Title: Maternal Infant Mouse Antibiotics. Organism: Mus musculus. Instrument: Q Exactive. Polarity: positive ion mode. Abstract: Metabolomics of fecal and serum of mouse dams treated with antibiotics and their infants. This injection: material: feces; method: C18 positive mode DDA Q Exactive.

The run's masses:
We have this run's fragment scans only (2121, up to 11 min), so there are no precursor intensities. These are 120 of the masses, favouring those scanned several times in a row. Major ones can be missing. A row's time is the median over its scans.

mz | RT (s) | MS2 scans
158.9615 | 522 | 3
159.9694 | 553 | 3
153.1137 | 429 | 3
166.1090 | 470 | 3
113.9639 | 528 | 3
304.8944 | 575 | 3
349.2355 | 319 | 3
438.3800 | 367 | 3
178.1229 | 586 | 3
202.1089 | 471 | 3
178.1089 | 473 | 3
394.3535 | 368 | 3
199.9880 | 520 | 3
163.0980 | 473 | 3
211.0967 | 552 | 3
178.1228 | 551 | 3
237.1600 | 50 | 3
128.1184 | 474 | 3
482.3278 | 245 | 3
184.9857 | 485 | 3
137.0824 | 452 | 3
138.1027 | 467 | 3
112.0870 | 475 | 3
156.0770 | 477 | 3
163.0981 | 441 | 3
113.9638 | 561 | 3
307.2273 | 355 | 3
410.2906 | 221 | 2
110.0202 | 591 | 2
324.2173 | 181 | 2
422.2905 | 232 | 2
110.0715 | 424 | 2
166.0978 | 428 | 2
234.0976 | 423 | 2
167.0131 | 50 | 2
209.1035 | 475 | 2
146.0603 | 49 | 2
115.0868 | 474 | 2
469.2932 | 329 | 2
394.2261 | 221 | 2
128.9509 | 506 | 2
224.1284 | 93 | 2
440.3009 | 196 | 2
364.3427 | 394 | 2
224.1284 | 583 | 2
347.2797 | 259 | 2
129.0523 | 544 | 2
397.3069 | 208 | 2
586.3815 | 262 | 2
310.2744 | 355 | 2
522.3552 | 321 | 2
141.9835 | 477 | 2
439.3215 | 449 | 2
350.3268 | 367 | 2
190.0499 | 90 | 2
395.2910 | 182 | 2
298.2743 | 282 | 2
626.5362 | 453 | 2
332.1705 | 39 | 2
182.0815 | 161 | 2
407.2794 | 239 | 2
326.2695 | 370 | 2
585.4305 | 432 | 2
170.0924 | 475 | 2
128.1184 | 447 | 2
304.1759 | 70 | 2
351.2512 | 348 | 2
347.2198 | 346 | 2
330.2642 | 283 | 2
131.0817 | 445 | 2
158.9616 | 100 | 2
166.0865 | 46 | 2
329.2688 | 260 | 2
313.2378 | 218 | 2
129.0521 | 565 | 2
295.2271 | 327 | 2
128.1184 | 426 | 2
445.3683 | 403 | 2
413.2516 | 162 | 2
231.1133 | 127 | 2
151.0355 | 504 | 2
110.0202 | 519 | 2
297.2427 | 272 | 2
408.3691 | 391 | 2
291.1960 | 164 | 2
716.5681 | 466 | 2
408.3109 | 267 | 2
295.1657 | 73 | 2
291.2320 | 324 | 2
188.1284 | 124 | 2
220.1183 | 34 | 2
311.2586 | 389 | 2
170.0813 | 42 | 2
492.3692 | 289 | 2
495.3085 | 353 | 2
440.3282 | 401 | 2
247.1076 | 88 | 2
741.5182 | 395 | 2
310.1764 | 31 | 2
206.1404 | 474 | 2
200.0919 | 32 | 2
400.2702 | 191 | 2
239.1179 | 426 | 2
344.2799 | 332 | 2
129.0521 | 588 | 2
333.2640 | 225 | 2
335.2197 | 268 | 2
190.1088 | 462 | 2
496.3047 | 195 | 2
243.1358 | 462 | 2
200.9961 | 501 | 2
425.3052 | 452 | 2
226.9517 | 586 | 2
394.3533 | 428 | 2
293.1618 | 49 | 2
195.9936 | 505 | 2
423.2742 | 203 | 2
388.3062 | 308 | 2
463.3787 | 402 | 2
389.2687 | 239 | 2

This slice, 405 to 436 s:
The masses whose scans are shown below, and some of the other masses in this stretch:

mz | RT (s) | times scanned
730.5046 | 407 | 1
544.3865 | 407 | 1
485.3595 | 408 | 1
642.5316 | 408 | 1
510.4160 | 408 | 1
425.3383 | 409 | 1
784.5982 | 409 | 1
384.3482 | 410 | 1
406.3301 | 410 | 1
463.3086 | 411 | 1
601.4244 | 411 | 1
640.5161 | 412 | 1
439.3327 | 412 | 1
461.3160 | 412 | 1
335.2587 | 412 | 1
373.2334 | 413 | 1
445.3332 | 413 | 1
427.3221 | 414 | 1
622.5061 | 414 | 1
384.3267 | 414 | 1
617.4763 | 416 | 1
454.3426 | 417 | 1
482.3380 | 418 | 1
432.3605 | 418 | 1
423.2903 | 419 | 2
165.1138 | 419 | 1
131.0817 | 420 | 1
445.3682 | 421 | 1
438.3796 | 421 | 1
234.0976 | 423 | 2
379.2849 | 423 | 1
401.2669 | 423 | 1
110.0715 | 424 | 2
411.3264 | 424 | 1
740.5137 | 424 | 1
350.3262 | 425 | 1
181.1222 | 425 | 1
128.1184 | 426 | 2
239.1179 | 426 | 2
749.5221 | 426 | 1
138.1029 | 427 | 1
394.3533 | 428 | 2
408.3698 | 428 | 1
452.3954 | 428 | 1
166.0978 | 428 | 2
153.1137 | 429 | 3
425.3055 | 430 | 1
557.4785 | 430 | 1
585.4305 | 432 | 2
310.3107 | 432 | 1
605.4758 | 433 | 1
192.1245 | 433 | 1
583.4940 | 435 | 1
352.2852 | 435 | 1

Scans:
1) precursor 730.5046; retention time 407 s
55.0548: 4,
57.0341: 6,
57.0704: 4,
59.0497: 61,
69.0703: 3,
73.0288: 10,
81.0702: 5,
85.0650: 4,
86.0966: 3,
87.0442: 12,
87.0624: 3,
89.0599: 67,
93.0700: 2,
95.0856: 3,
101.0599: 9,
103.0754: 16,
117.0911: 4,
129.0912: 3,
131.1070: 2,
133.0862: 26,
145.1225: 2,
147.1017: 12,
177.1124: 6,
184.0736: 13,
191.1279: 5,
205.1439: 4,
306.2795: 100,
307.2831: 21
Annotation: By mass alone: 147.1017 C7H15O3+, 103.0754 C5H11O2+, 101.0599 C5H9O2+, 89.0599 C4H9O2+, 87.0442 C4H7O2+, 73.0288 C3H5O2+, 59.0497 C3H7O+, 57.0341 C3H5O+. Commonly read as 89.0599 (polyethylene glycol unit), though other structures fit.

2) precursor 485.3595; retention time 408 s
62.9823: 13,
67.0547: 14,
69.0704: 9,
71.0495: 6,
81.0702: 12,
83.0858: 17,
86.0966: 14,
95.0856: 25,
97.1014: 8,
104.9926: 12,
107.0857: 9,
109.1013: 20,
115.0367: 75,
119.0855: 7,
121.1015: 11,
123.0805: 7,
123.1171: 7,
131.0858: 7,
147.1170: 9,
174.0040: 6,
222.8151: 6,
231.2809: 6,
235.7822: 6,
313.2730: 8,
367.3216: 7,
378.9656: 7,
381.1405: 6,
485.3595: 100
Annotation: By mass alone: 147.1170 C11H15+, 131.0858 C10H11+, 123.1171 C9H15+, 123.0805 C8H11O+, 119.0855 C9H11+, 109.1013 C8H13+, 107.0857 C8H11+, 97.1014 C7H13+, 95.0856 C7H11+, 86.0966 C5H12N+, 83.0858 C6H11+, 81.0702 C6H9+, 71.0495 C4H7O+, 69.0704 C5H9+, 67.0547 C5H7+. Commonly read as 86.0966 (leucine or isoleucine immonium), though other structures fit.

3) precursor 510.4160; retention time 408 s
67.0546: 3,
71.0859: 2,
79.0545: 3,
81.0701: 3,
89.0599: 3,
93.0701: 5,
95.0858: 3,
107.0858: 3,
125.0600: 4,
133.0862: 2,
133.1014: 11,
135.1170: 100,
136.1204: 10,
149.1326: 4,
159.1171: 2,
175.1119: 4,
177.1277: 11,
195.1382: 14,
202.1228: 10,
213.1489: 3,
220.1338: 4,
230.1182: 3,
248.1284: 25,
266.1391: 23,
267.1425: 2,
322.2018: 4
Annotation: Composition C30H56NO5+; not identified further.
Annotated peaks: 266.1391 C14H20NO4+; 248.1284 C14H18NO3+; 220.1338 C13H18NO2+; 202.1228 C13H16NO+; 195.1382 C12H19O2+; 177.1277 C12H17O+; 149.1326 C11H17+; 93.0701 C7H9+

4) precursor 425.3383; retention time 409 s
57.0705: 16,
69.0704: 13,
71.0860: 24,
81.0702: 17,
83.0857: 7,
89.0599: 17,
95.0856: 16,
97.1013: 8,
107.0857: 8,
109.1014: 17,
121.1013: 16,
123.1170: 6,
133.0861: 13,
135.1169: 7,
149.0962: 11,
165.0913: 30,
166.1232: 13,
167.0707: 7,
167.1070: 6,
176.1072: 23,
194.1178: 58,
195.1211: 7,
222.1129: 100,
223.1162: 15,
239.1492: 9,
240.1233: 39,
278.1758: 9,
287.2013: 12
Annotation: Ion C24H45N2O4+, likely [M+NH4]+ of C24H41NO4; structure open.
Annotated peaks: 240.1233 C12H18NO4+; 222.1129 C12H16NO3+; 194.1178 C11H16NO2+; 176.1072 C11H14NO+; 167.1070 C10H15O2+; 167.0707 C9H11O3+; 166.1232 C10H16NO+; 165.0913 C10H13O2+; 149.0962 C10H13O+; 123.1170 C9H15+; 109.1014 C8H13+; 107.0857 C8H11+; 97.1013 C7H13+; 95.0856 C7H11+; 83.0857 C6H11+; 81.0702 C6H9+; 71.0860 C5H11+; 69.0704 C5H9+; 57.0705 C4H9+

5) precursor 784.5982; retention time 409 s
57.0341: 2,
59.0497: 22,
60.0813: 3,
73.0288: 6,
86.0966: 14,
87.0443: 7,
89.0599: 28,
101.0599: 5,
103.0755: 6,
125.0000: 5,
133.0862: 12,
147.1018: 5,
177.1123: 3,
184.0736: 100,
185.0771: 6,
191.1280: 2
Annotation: By mass alone: 103.0755 C5H11O2+, 101.0599 C5H9O2+, 89.0599 C4H9O2+, 87.0443 C4H7O2+, 86.0966 C5H12N+, 73.0288 C3H5O2+, 59.0497 C3H7O+. Commonly read as 89.0599 (polyethylene glycol unit), though other structures fit.

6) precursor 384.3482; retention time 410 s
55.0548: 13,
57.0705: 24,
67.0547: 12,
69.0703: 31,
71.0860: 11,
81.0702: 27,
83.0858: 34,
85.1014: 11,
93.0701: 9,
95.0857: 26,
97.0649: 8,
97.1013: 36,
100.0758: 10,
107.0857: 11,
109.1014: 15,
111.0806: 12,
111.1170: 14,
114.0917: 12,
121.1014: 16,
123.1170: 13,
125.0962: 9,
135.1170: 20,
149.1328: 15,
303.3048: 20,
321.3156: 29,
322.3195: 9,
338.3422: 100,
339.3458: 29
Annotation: Ion C23H46NO3+, likely [M+H]+ of C23H45NO3; structure open.
Annotated peaks: 338.3422 C22H44NO+; 321.3156 C22H41O+; 303.3048 C22H39+; 149.1328 C11H17+; 125.0962 C8H13O+; 123.1170 C9H15+; 114.0917 C6H12NO+; 111.1170 C8H15+; 111.0806 C7H11O+; 109.1014 C8H13+; 107.0857 C8H11+; 100.0758 C5H10NO+; 97.1013 C7H13+; 97.0649 C6H9O+; 95.0857 C7H11+; 93.0701 C7H9+; 85.1014 C6H13+; 83.0858 C6H11+; 81.0702 C6H9+; 71.0860 C5H11+; 69.0703 C5H9+; 67.0547 C5H7+; 57.0705 C4H9+; 55.0548 C4H7+

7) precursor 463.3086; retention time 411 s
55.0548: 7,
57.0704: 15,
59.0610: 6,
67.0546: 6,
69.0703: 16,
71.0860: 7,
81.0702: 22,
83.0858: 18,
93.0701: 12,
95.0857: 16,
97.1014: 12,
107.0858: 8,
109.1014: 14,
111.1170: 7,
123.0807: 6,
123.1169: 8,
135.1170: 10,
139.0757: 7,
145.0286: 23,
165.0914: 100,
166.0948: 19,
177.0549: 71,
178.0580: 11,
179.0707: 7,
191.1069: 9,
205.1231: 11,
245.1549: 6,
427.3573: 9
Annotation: By mass alone: 165.0914 C10H13O2+, 139.0757 C8H11O2+, 123.1169 C9H15+, 123.0807 C8H11O+, 111.1170 C8H15+, 109.1014 C8H13+, 107.0858 C8H11+, 97.1014 C7H13+, 95.0857 C7H11+, 93.0701 C7H9+, 83.0858 C6H11+, 81.0702 C6H9+, 71.0860 C5H11+, 69.0703 C5H9+, 67.0546 C5H7+, 59.0610 C2H7N2+, 57.0704 C4H9+, 55.0548 C4H7+.

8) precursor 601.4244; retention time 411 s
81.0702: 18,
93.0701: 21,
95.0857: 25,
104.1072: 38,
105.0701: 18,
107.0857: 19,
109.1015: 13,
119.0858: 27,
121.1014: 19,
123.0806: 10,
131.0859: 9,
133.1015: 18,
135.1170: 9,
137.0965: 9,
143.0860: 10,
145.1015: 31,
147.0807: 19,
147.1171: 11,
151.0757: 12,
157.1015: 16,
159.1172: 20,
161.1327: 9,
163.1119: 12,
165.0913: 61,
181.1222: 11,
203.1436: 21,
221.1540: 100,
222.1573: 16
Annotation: Composition C40H57O4+; not identified further.
Annotated peaks: 221.1540 C14H21O2+; 203.1436 C14H19O+; 181.1222 C11H17O2+; 165.0913 C10H13O2+; 163.1119 C11H15O+; 161.1327 C12H17+; 159.1172 C12H15+; 157.1015 C12H13+; 151.0757 C9H11O2+; 147.1171 C11H15+; 147.0807 C10H11O+; 145.1015 C11H13+; 143.0860 C11H11+; 137.0965 C9H13O+; 131.0859 C10H11+; 123.0806 C8H11O+; 119.0858 C9H11+; 109.1015 C8H13+; 107.0857 C8H11+; 105.0701 C8H9+; 95.0857 C7H11+; 93.0701 C7H9+; 81.0702 C6H9+

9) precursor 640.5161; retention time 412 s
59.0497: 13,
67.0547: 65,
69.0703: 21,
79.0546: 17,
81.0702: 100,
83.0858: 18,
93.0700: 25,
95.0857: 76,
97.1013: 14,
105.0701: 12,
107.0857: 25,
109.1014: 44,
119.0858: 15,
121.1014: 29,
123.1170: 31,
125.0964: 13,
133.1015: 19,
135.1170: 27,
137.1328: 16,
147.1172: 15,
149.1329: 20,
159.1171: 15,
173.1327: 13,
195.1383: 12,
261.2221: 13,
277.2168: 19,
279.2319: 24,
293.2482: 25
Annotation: Tentative formulas, best first: C37H70NO7+, score 0.86. Assuming C37H70NO7+: fragment formulas: 293.2482 C19H33O2+, 279.2319 C18H31O2+, 277.2168 C18H29O2+, 261.2221 C18H29O+, 195.1383 C12H19O2+, 173.1327 C13H17+, 159.1171 C12H15+, 149.1329 C11H17+, 147.1172 C11H15+, 137.1328 C10H17+, 125.0964 C8H13O+, 123.1170 C9H15+, 119.0858 C9H11+, 109.1014 C8H13+, 107.0857 C8H11+, 105.0701 C8H9+, 97.1013 C7H13+, 95.0857 C7H11+, 93.0700 C7H9+, 83.0858 C6H11+, 81.0702 C6H9+, 79.0546 C6H7+, 69.0703 C5H9+, 67.0547 C5H7+, 59.0497 C3H7O+.

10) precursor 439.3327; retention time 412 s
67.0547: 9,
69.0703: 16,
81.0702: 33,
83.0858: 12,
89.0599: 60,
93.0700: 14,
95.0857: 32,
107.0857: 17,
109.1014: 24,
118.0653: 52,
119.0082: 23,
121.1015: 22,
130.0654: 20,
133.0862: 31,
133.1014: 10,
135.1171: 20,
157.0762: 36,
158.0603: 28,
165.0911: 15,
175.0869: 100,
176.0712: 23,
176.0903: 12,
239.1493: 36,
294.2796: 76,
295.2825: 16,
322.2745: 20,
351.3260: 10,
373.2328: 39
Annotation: Ion C28H43N2O2+, likely [M+H]+ of C28H42N2O2; structure open.
Annotated peaks: 322.2745 C20H36NO2+; 294.2796 C19H36NO+; 176.0712 C10H10NO2+; 175.0869 C10H11N2O+; 165.0911 C10H13O2+; 158.0603 C10H8NO+; 157.0762 C10H9N2+; 130.0654 C9H8N+; 118.0653 C8H8N+; 109.1014 C8H13+; 107.0857 C8H11+; 95.0857 C7H11+; 93.0700 C7H9+; 83.0858 C6H11+; 81.0702 C6H9+; 69.0703 C5H9+; 67.0547 C5H7+
Structure candidates for C28H42N2O2 [M+H]+, most likely first: CCCCCC=CCCCCCCCCCCC(=O)NCC(=O)c1c[nH]c2ccccc12 (in silico) (0.11); N-[2-(1H-indol-3-yl)-2-oxoethyl]octadec-9-enamide, CCCCCCCCC=CCCCCCCCC(=O)NCC(=O)c1c[nH]c2ccccc12 (in silico) (0.08); CCCCCCC(CC=CCCCCCCCC(=O)OC)N=Cc1c[nH]c2ccccc12 (0.05); something else (0.76)

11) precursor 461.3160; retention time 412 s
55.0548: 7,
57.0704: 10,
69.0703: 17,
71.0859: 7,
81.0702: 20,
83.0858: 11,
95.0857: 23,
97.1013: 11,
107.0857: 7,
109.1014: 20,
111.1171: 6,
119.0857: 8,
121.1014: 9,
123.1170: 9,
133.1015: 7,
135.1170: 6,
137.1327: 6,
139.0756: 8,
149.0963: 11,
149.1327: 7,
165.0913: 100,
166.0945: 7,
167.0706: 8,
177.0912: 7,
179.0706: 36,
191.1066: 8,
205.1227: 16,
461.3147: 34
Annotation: Comes out with scan 10, and together they fit one molecule, C28H42N2O2, as [M+H]+ there and [M+Na]+ here. The ion is then C28H42N2NaO2+.
Annotated peaks: 461.3147 precursor; 205.1227 C13H17O2+; 191.1066 C12H15O2+; 179.0706 C11H10NNa+•; 177.0912 C11H13O2+; 165.0913 C10H13O2+; 149.1327 C11H17+; 149.0963 C10H13O+; 139.0756 C8H11O2+; 137.1327 C10H17+; 123.1170 C9H15+; 119.0857 C9H11+; 111.1171 C8H15+; 109.1014 C8H13+; 107.0857 C8H11+; 97.1013 C7H13+; 95.0857 C7H11+; 83.0858 C6H11+; 81.0702 C6H9+; 71.0859 C5H11+; 69.0703 C5H9+; 57.0704 C4H9+; 55.0548 C4H7+

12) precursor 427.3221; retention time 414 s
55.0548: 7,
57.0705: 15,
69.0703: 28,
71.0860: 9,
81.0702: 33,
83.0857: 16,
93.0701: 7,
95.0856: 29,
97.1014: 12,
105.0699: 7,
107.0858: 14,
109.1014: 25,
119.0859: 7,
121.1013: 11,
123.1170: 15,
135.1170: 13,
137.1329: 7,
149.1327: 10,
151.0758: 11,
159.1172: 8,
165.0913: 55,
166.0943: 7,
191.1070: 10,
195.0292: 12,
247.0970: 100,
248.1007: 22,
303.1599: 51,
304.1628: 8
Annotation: Ion formula probably C28H43O3+. This ion alone may not settle the call.
Annotated peaks: 191.1070 C12H15O2+; 165.0913 C10H13O2+; 159.1172 C12H15+; 151.0758 C9H11O2+; 149.1327 C11H17+; 137.1329 C10H17+; 123.1170 C9H15+; 119.0859 C9H11+; 109.1014 C8H13+; 107.0858 C8H11+; 105.0699 C8H9+; 97.1014 C7H13+; 95.0856 C7H11+; 93.0701 C7H9+; 83.0857 C6H11+; 81.0702 C6H9+; 71.0860 C5H11+; 69.0703 C5H9+; 57.0705 C4H9+; 55.0548 C4H7+

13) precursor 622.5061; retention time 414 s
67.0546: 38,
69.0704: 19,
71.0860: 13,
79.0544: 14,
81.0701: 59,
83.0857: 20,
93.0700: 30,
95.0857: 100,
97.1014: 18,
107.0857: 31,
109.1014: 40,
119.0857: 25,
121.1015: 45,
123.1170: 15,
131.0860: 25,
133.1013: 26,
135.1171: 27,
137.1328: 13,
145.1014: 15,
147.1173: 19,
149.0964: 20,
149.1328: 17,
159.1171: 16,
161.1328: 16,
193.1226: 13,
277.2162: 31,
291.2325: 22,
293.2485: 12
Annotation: Ion formula probably C37H68NO6+.
Annotated peaks: 293.2485 C19H33O2+; 291.2325 C19H31O2+; 277.2162 C18H29O2+; 193.1226 C12H17O2+; 161.1328 C12H17+; 159.1171 C12H15+; 149.1328 C11H17+; 149.0964 C10H13O+; 147.1173 C11H15+; 145.1014 C11H13+; 137.1328 C10H17+; 131.0860 C10H11+; 123.1170 C9H15+; 119.0857 C9H11+; 109.1014 C8H13+; 107.0857 C8H11+; 97.1014 C7H13+; 95.0857 C7H11+; 93.0700 C7H9+; 83.0857 C6H11+; 81.0701 C6H9+; 79.0544 C6H7+; 71.0860 C5H11+; 69.0704 C5H9+; 67.0546 C5H7+
Structure candidates for C37H64O6 [M+NH4]+, most likely first: CCCCCC1OC1CC=CCCCCCCCC(=O)OCOC(=O)CCCCCCCC=CCC1OC1CCCCC (0.10); CCCCCCCCCCC(O)C1CCC(C2CCC(C3CCC(CCCCCCCCCC4=CC(C)OC4=O)O3)O2)O1 (0.04); Chamuvarinin, CCCCCCC1CCCC(C2CCC(C3CCC(C(O)CCCCCCCCCCCCC4=CC(C)OC4=O)O3)O2)O1 (0.04); CCCCCCCCCCC(O)C1CCC(C2CCC(C(O)CCCCCCCCCC=CCC3=CC(C)OC3=O)O2)O1 (0.04); CCCCCCCCCCCCC(O)C1CCC(C2CCC(CC=CCCCCCCC(O)CC3=CC(C)OC3=O)O2)O1 (0.03); something else (0.75)

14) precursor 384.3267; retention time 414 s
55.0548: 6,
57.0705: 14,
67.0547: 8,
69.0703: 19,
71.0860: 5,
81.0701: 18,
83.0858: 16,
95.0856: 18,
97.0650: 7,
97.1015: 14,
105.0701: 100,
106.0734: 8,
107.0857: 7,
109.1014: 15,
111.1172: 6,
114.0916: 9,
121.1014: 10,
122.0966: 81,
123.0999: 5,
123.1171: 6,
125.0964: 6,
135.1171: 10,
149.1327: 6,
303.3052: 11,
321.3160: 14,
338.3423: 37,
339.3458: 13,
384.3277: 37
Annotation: A weak lead: FA 18:2 amide of phenethylamine, C26H41NO, [M+H]+.
Annotated peaks: 384.3277 precursor; 303.3052 C22H39+; 149.1327 C11H17+; 125.0964 C8H13O+; 123.1171 C9H15+; 122.0966 C8H12N+; 114.0916 C6H12NO+; 111.1172 C8H15+; 109.1014 C8H13+; 107.0857 C8H11+; 105.0701 C8H9+; 97.1015 C7H13+; 97.0650 C6H9O+; 95.0856 C7H11+; 83.0858 C6H11+; 81.0701 C6H9+; 71.0860 C5H11+; 69.0703 C5H9+; 67.0547 C5H7+; 57.0705 C4H9+; 55.0548 C4H7+

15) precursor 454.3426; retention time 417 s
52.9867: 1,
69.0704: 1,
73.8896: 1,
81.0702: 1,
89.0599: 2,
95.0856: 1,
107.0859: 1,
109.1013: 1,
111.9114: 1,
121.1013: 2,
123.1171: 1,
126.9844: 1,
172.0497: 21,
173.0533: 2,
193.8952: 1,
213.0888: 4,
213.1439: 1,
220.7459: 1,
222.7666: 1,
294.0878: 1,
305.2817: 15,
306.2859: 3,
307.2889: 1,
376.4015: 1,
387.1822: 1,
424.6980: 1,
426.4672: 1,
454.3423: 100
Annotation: By mass alone: 123.1171 C9H15+, 109.1013 C8H13+, 89.0599 C4H9O2+, 81.0702 C6H9+, 69.0704 C5H9+.

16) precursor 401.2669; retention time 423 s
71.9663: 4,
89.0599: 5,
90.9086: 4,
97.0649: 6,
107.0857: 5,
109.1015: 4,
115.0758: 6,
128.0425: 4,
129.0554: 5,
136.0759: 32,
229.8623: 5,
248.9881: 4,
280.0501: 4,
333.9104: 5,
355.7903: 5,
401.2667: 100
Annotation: Composition C23H38NaO4+; not identified further. This ion alone may not settle the call.

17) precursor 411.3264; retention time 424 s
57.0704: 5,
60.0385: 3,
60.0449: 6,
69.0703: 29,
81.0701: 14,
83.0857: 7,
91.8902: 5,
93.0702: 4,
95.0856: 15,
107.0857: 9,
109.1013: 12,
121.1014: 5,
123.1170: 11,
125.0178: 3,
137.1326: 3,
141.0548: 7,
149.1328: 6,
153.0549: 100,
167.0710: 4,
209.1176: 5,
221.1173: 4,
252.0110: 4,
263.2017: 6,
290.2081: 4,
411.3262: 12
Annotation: Composition C28H43O2+; not identified further. A better scan would help confirm this. Some main peaks are unassigned, so the spectrum may be mixed.

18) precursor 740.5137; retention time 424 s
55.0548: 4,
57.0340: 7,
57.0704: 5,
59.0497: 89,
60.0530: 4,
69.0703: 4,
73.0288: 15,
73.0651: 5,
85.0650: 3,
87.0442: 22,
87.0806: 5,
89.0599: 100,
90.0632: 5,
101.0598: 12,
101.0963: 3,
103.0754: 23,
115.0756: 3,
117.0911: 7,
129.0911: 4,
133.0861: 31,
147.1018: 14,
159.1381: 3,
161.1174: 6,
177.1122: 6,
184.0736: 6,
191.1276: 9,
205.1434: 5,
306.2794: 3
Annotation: By mass alone: 161.1174 C8H17O3+, 147.1018 C7H15O3+, 117.0911 C6H13O2+, 103.0754 C5H11O2+, 101.0598 C5H9O2+, 89.0599 C4H9O2+, 87.0806 C5H11O+, 87.0442 C4H7O2+, 73.0288 C3H5O2+, 59.0497 C3H7O+, 57.0340 C3H5O+. Commonly read as 89.0599 (polyethylene glycol unit), though other structures fit.

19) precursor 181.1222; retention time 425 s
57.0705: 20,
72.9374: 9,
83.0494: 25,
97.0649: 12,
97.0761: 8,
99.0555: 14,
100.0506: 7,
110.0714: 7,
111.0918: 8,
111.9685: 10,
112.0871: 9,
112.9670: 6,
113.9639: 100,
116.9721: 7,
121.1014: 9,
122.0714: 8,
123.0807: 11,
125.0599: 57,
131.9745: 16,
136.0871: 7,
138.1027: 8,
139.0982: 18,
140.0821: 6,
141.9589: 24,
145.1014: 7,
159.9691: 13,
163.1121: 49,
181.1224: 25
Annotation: Ion C11H17O2+, likely [M+H]+ of C11H16O2; structure open.

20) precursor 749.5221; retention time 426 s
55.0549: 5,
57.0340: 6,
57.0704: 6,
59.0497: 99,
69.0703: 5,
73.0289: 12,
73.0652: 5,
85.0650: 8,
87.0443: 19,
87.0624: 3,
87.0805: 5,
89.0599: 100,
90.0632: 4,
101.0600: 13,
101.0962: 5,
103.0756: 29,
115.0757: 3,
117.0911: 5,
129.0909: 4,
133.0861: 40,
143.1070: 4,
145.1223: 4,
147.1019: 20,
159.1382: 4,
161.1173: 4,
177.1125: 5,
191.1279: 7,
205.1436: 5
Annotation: By mass alone: 147.1019 C7H15O3+, 103.0756 C5H11O2+, 101.0600 C5H9O2+, 89.0599 C4H9O2+, 87.0443 C4H7O2+, 85.0650 C5H9O+, 73.0652 C4H9O+, 73.0289 C3H5O2+, 69.0703 C5H9+, 59.0497 C3H7O+, 57.0704 C4H9+, 57.0340 C3H5O+. Commonly read as 89.0599 (polyethylene glycol unit), though other structures fit. Tentative formulas, best first: C43H73O10+, score 0.31.

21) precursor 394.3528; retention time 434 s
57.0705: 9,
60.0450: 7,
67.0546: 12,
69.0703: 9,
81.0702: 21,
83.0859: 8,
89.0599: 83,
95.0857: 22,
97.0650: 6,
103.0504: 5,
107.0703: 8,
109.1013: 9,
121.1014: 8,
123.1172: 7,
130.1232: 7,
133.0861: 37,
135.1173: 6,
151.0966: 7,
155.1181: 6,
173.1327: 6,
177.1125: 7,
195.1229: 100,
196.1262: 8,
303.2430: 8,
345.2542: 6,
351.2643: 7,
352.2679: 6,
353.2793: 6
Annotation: Ion C21H48NO5+, likely [M+NH4]+ of C21H44O5; structure open. A better scan would help confirm this.
Annotated peaks: 195.1229 C8H19O5+; 173.1327 C13H17+; 151.0966 C6H15O4+; 123.1172 C9H15+; 109.1013 C8H13+; 107.0703 C4H11O3+; 97.0650 C6H9O+; 95.0857 C7H11+; 83.0859 C6H11+; 81.0702 C6H9+; 69.0703 C5H9+; 67.0546 C5H7+; 57.0705 C4H9+
Structure candidates for C21H44O5 [M+NH4]+, most likely first: 2-[2-[2-(2-tridecoxyethoxy)ethoxy]ethoxy]ethanol, CCCCCCCCCCCCCOCCOCCOCCOCCO (0.12); 2-[2-[2-(2-tridecan-7-yloxyethoxy)ethoxy]ethoxy]ethanol, CCCCCCC(CCCCCC)OCCOCCOCCOCCO (0.06); CCCCCCCCCCCC(C)OCCOCCOCCOCCO (in silico) (0.04); something else (0.78)

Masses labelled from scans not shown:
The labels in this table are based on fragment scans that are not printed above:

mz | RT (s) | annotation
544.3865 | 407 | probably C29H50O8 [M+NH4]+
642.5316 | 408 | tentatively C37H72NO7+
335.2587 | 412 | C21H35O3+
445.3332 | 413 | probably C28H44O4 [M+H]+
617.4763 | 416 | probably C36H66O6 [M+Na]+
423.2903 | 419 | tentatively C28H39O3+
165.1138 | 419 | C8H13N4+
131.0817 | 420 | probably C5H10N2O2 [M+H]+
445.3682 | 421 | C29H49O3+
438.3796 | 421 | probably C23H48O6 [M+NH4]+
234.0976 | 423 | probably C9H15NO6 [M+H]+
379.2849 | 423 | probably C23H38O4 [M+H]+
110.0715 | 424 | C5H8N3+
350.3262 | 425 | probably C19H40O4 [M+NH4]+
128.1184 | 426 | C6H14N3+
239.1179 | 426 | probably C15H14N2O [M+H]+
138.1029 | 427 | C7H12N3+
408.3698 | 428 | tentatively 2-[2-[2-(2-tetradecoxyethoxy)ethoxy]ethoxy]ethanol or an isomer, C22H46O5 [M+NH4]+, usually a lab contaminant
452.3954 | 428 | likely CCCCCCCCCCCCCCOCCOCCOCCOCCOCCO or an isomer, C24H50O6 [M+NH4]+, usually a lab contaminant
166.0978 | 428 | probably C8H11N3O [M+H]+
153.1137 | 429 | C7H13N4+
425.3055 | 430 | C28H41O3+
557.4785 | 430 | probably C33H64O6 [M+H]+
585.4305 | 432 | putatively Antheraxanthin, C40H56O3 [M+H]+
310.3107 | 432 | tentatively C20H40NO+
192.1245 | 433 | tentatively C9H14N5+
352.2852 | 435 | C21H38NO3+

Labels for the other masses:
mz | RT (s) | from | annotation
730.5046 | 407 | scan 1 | unlabelled
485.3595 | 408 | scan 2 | unlabelled
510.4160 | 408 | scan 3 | C30H56NO5+
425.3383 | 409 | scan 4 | probably C24H41NO4 [M+NH4]+
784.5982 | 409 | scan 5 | unlabelled
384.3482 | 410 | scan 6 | probably C23H45NO3 [M+H]+
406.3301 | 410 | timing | probably [M+Na]+ of the molecule that gives 384.3482 (C23H45NO3)
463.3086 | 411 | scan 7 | unlabelled
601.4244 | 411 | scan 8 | C40H57O4+
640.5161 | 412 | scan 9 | unlabelled
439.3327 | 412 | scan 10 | probably C28H42N2O2 [M+H]+
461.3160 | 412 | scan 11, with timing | probably [M+Na]+ of the molecule that gives 439.3327 (C28H42N2O2)
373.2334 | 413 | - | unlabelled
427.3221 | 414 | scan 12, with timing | probably [M+H-H2O]+ of the molecule that gives 445.3332 (C28H44O4)
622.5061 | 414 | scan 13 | tentatively C37H68NO6+
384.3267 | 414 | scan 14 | tentatively FA 18:2 amide of phenethylamine, C26H41NO [M+H]+
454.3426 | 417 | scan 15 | unlabelled
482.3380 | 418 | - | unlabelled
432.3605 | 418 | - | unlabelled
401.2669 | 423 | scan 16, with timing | probably [M+Na]+ of the molecule that gives 379.2849 (C23H38O4)
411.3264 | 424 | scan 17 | probably C28H43O2+ (the spectrum may be mixed)
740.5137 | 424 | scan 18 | unlabelled
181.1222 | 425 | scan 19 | probably C11H16O2 [M+H]+
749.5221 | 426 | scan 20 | unlabelled
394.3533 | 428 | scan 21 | probably C21H44O5 [M+NH4]+
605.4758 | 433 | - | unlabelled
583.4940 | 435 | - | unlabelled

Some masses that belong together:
- At 410 s, 2 masses probably come from one molecule, C23H45NO3: 384.3482 [M+H]+ and 406.3301 [M+Na]+.
- At 412 s, 2 masses probably come from one molecule, C28H42N2O2: 439.3327 [M+H]+ and 461.3160 [M+Na]+.
- At 413 s, 2 masses probably come from one molecule, C28H44O4: 445.3332 [M+H]+ and 427.3221 [M+H-H2O]+.
- At 423 s, 2 masses probably come from one molecule, C23H38O4: 379.2849 [M+H]+ and 401.2669 [M+Na]+.